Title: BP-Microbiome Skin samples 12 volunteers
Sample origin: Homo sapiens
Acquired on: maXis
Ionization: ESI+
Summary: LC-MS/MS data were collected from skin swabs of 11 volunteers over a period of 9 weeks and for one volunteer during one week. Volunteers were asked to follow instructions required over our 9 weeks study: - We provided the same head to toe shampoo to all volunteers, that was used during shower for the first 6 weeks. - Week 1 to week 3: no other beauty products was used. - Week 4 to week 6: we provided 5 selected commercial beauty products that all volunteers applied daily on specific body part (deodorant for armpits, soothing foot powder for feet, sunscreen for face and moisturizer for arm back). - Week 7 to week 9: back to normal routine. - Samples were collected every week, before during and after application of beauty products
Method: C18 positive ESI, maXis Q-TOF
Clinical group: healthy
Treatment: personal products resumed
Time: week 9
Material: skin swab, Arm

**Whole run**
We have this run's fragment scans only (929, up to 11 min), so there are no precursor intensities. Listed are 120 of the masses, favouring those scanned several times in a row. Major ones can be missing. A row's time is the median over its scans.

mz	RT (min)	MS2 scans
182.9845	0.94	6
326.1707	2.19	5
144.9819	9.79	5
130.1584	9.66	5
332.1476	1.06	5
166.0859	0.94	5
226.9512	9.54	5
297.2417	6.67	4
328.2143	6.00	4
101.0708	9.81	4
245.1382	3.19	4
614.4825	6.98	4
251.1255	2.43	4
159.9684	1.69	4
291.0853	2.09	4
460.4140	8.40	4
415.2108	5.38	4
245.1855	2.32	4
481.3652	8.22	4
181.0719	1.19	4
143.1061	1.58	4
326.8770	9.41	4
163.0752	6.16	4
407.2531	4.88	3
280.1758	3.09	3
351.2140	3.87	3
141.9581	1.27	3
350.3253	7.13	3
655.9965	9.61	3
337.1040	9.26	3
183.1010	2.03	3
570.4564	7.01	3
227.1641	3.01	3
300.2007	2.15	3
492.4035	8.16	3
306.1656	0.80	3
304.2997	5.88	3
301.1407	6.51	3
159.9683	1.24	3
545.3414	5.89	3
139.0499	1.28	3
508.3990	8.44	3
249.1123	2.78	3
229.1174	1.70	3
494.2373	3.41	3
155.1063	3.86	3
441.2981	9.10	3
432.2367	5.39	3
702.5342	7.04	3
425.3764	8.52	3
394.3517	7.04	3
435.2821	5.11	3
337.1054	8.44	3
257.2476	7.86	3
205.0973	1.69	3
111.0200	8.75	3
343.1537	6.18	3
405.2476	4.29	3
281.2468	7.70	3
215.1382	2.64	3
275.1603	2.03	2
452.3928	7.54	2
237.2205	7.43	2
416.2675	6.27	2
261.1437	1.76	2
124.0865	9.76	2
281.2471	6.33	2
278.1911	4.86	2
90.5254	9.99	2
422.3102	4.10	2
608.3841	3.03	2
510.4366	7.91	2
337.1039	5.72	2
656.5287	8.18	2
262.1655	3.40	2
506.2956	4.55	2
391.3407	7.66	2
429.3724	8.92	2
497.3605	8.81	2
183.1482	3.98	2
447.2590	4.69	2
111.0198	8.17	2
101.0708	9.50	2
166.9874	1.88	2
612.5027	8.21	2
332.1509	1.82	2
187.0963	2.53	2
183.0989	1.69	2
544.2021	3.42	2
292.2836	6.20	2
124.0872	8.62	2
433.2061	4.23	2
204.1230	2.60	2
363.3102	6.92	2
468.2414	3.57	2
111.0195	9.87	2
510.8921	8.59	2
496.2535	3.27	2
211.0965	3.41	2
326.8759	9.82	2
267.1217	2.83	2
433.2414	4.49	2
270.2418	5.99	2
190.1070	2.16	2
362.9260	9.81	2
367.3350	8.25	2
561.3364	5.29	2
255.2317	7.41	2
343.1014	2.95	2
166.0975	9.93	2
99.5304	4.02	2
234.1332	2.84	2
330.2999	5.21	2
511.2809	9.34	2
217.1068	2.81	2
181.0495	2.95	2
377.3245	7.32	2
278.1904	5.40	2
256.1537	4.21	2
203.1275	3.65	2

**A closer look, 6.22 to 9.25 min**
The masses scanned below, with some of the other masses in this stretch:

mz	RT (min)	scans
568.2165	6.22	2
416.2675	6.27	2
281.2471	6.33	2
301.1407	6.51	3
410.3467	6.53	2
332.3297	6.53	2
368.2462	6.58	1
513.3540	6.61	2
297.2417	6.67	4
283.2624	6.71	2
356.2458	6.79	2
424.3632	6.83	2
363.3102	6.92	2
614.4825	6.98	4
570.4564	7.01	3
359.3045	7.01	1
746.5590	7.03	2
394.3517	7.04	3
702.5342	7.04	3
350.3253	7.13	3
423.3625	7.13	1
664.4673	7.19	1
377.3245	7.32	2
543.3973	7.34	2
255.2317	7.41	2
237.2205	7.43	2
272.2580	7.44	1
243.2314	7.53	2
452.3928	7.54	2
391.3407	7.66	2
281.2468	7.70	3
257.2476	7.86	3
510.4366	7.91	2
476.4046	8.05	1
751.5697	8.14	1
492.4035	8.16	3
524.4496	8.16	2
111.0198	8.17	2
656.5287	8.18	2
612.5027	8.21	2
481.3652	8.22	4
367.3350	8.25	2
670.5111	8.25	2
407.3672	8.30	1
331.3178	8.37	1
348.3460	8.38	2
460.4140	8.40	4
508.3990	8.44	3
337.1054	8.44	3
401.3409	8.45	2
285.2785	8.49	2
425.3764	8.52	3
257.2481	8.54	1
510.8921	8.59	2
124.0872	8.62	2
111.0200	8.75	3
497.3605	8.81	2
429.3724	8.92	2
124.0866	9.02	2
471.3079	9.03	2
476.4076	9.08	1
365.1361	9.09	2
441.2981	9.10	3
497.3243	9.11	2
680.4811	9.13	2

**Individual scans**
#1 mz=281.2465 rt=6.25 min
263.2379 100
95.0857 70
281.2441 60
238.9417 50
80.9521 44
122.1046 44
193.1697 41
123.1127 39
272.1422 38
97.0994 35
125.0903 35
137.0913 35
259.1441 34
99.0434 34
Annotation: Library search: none. No confident formula. Small ions: 95.0857 C7H11+.

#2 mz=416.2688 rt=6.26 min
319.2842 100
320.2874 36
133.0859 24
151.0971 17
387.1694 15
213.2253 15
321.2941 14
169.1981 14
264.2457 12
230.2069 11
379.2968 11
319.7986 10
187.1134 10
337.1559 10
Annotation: Tentatively 2-[2-(2-dodecoxyethoxy)ethoxy]ethyl hydrogen sulfate, CCCCCCCCCCCCOCCOCCOCCOS(=O)(=O)O or a related isomer (C18H38O7S, [M+NH4]+). A better scan would help confirm this.
Peaks:
m/z 133.0859 C6H13O3+
m/z 151.0971 C6H15O4+
m/z 187.1134 C10H19OS+
m/z 319.2842 C18H39O4+ (loss of H3NO3S)

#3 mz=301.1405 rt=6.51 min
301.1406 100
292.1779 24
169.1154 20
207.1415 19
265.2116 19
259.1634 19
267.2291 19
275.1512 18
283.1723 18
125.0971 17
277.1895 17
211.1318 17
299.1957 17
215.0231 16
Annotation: Tentative composition C16H22NaO4+. A better scan would help confirm this. Much of the strong signal is not assigned to this ion.

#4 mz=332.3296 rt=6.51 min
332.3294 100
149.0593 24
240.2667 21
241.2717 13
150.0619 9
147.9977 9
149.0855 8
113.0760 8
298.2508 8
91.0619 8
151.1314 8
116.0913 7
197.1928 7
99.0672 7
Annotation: The ion is C23H42N+. A better scan would help confirm this.

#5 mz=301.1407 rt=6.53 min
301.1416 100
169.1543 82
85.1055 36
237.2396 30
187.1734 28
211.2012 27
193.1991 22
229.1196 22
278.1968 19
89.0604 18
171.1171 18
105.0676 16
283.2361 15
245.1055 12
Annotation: Tentative composition C16H22NaO4+. A better scan would help confirm this. Much of the strong signal is not assigned to this ion.

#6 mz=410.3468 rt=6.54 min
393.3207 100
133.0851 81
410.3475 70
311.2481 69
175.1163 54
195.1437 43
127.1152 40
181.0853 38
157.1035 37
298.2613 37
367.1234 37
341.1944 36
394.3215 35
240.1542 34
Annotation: The ion is C21H48NO6+. A better scan would help confirm this. Much of the strong signal is not assigned to this ion.

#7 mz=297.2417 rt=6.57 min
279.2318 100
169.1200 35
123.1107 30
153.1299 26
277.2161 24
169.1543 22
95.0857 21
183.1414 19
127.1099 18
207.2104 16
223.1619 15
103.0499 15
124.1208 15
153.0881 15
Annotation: Tentative composition C18H33O3+. Much of the strong signal is not assigned to this ion.

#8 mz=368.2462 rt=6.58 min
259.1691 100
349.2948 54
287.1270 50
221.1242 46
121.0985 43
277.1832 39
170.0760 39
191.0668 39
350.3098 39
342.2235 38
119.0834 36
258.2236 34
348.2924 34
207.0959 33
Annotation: Tentative composition C20H34NO5+. A better scan would help confirm this. Much of the strong signal is not assigned to this ion.

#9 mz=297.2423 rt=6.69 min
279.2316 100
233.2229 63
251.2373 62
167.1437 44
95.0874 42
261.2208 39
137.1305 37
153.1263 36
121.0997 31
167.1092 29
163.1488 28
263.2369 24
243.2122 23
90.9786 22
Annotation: The ion is C18H33O3+.

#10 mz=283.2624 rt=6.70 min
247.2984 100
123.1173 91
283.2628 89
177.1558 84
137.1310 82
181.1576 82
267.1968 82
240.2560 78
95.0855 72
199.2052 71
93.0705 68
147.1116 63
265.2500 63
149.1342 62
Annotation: Tentative composition C18H35O2+. Much of the strong signal is not assigned to this ion.

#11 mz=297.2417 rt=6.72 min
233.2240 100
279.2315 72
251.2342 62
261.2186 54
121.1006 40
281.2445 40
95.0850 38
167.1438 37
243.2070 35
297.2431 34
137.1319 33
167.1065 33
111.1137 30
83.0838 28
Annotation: The ion is C18H33O3+.

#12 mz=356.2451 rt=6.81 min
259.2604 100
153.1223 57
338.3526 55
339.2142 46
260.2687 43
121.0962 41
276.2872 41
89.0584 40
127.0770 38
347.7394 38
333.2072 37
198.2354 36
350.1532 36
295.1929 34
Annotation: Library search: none. No confident formula. Neutral losses: SO3 to 276.2872. Small ions: 121.0962 C4H13N2O2+, 89.0584 C4H9O2+. Commonly read as 89.0584 (polyethylene glycol unit), though other structures fit.

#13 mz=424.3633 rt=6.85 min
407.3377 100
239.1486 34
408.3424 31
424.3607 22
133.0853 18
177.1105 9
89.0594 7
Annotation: [M+NH4]+ of C22H46O6; probably Laureth-5, CCCCCCCCCCCCOCCOCCOCCOCCOCCO or a near isomer. Class: Organooxygen compounds.
Peaks:
m/z 239.1486 C10H23O6+
m/z 407.3377 C22H47O6+ (loss of NH3)
m/z 424.3607 precursor

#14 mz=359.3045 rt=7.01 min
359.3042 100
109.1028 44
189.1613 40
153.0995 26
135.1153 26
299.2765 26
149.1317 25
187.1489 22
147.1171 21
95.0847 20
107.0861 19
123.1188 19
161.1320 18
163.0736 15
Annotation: The ion is C23H39N2O+. A better scan would help confirm this.

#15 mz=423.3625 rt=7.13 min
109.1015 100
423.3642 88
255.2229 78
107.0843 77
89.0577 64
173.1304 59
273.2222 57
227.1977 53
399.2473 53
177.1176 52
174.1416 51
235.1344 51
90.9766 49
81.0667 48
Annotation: Tentative composition C30H47O+. Much of the strong signal is not assigned to this ion.

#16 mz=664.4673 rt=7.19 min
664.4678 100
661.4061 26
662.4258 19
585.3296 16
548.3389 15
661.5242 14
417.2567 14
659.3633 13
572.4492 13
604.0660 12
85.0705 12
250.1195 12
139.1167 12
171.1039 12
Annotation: Tentative composition C32H67NNaO11+. Another ion of the same compound would help confirm this.

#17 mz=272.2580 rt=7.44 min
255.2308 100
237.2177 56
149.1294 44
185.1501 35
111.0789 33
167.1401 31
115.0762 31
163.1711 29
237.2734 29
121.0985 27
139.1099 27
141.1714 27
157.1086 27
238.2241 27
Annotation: Tentative composition C16H34NO2+. Much of the strong signal is not assigned to this ion.

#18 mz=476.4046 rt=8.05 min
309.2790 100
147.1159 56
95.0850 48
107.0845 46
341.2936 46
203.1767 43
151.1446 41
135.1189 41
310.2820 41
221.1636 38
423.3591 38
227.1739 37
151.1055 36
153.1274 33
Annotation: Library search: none. No confident formula.

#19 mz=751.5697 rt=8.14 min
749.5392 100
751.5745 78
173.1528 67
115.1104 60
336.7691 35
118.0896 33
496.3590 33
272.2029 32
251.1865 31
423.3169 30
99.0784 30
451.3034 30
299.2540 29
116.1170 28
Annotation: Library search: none. No confident formula. Small ions: 116.1170 C5H14N3+.

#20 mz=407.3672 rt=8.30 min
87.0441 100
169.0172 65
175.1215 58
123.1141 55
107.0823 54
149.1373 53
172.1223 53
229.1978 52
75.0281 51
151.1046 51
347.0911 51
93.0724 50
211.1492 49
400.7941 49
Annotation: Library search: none. No confident formula. Small ions: 87.0441 C4H7O2+.

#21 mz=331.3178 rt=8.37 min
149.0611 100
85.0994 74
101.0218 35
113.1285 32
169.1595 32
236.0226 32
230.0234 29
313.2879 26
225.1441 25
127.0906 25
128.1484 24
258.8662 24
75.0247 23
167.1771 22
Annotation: Tentative composition C20H43O3+. A better scan would help confirm this. Much of the strong signal is not assigned to this ion.

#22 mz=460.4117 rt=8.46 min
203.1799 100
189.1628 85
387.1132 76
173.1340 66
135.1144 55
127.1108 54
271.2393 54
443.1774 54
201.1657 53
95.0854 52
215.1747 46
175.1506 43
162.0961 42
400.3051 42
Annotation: Tentative composition C30H54NO2+. A better scan would help confirm this. Much of the strong signal is not assigned to this ion.

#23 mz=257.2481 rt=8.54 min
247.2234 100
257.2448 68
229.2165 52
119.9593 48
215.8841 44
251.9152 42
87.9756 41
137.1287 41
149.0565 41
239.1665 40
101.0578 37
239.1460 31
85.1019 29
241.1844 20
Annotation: Tentative composition C16H33O2+. Much of the strong signal is not assigned to this ion.

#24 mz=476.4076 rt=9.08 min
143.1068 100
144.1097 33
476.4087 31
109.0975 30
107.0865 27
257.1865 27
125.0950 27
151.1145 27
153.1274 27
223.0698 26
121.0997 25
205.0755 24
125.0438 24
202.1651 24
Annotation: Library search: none. No confident formula. Small ions: 107.0865 C8H11+.

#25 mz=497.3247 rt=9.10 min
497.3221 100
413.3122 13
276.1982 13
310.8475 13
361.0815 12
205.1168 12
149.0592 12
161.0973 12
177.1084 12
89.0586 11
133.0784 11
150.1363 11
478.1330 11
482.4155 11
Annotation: Tentative composition C29H46NaO5+. Another ion of the same compound would help confirm this.

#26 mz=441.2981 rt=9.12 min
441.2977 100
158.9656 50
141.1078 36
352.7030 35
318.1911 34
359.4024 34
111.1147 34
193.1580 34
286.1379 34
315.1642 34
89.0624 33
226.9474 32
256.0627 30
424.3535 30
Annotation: Tentative composition C26H42NaO4+. Another ion of the same compound would help confirm this. Much of the strong signal is not assigned to this ion.

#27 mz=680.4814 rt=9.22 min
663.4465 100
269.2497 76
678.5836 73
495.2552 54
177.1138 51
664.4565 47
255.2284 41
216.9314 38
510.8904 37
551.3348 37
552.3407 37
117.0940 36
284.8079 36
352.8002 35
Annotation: Tentative composition C42H67NO4P+. A better scan would help confirm this. Much of the strong signal is not assigned to this ion.

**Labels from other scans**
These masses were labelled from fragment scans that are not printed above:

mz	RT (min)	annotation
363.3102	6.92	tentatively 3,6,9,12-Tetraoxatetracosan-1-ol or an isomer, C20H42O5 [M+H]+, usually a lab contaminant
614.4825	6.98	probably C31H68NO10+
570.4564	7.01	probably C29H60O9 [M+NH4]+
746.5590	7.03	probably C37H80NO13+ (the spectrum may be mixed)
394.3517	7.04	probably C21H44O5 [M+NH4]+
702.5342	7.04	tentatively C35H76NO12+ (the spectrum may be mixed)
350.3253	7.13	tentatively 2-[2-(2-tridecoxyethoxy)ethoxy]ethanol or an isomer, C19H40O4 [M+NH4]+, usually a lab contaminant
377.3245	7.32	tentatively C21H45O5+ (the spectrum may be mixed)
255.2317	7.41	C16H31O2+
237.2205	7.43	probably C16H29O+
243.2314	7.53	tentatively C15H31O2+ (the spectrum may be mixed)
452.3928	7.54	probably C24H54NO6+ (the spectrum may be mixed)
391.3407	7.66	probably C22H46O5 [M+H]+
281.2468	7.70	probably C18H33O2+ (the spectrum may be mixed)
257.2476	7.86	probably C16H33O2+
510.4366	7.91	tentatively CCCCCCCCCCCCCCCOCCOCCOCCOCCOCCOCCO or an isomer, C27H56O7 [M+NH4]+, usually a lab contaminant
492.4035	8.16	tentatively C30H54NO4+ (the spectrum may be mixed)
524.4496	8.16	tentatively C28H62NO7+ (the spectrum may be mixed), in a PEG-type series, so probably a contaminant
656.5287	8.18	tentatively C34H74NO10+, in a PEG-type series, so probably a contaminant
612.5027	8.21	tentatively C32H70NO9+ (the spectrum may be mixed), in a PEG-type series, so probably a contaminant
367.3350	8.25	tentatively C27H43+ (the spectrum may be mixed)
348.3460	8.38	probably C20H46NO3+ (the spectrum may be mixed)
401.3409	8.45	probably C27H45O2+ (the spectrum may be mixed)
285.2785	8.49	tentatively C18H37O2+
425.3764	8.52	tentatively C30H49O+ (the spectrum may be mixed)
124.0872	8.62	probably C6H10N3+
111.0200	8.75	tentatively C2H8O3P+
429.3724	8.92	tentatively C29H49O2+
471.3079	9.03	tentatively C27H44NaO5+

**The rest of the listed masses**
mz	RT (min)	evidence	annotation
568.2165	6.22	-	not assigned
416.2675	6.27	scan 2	tentatively 2-[2-(2-dodecoxyethoxy)ethoxy]ethyl hydrogen sulfate or an isomer, C18H38O7S [M+NH4]+, usually a lab contaminant
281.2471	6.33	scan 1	not assigned
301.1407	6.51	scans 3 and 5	tentatively C16H22NaO4+ (the spectrum may be mixed)
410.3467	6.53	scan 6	probably C21H48NO6+ (the spectrum may be mixed)
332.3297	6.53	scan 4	probably C23H42N+
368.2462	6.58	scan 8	tentatively C20H34NO5+ (the spectrum may be mixed)
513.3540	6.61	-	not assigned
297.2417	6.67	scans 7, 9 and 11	tentatively C18H33O3+ (the spectrum may be mixed)
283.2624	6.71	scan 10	tentatively C18H35O2+ (the spectrum may be mixed)
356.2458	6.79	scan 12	not assigned
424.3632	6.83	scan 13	likely Laureth-5 or an isomer, C22H46O6 [M+NH4]+, usually a lab contaminant
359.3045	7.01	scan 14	probably C23H39N2O+
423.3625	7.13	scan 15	tentatively C30H47O+ (the spectrum may be mixed)
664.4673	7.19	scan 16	tentatively C32H67NNaO11+
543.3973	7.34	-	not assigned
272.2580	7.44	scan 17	tentatively C16H34NO2+ (the spectrum may be mixed)
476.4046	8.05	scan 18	not assigned
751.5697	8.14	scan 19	not assigned
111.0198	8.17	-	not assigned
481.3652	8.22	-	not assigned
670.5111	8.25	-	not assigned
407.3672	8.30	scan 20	not assigned
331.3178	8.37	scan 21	tentatively C20H43O3+ (the spectrum may be mixed)
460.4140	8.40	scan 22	tentatively C30H54NO2+ (the spectrum may be mixed)
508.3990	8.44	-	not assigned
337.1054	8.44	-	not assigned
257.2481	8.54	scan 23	tentatively C16H33O2+ (the spectrum may be mixed)
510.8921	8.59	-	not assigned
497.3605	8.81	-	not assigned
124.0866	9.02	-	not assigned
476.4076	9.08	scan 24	not assigned
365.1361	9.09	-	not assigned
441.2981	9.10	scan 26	tentatively C26H42NaO4+ (the spectrum may be mixed)
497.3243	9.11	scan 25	tentatively C29H46NaO5+
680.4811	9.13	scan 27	tentatively C42H67NO4P+ (the spectrum may be mixed)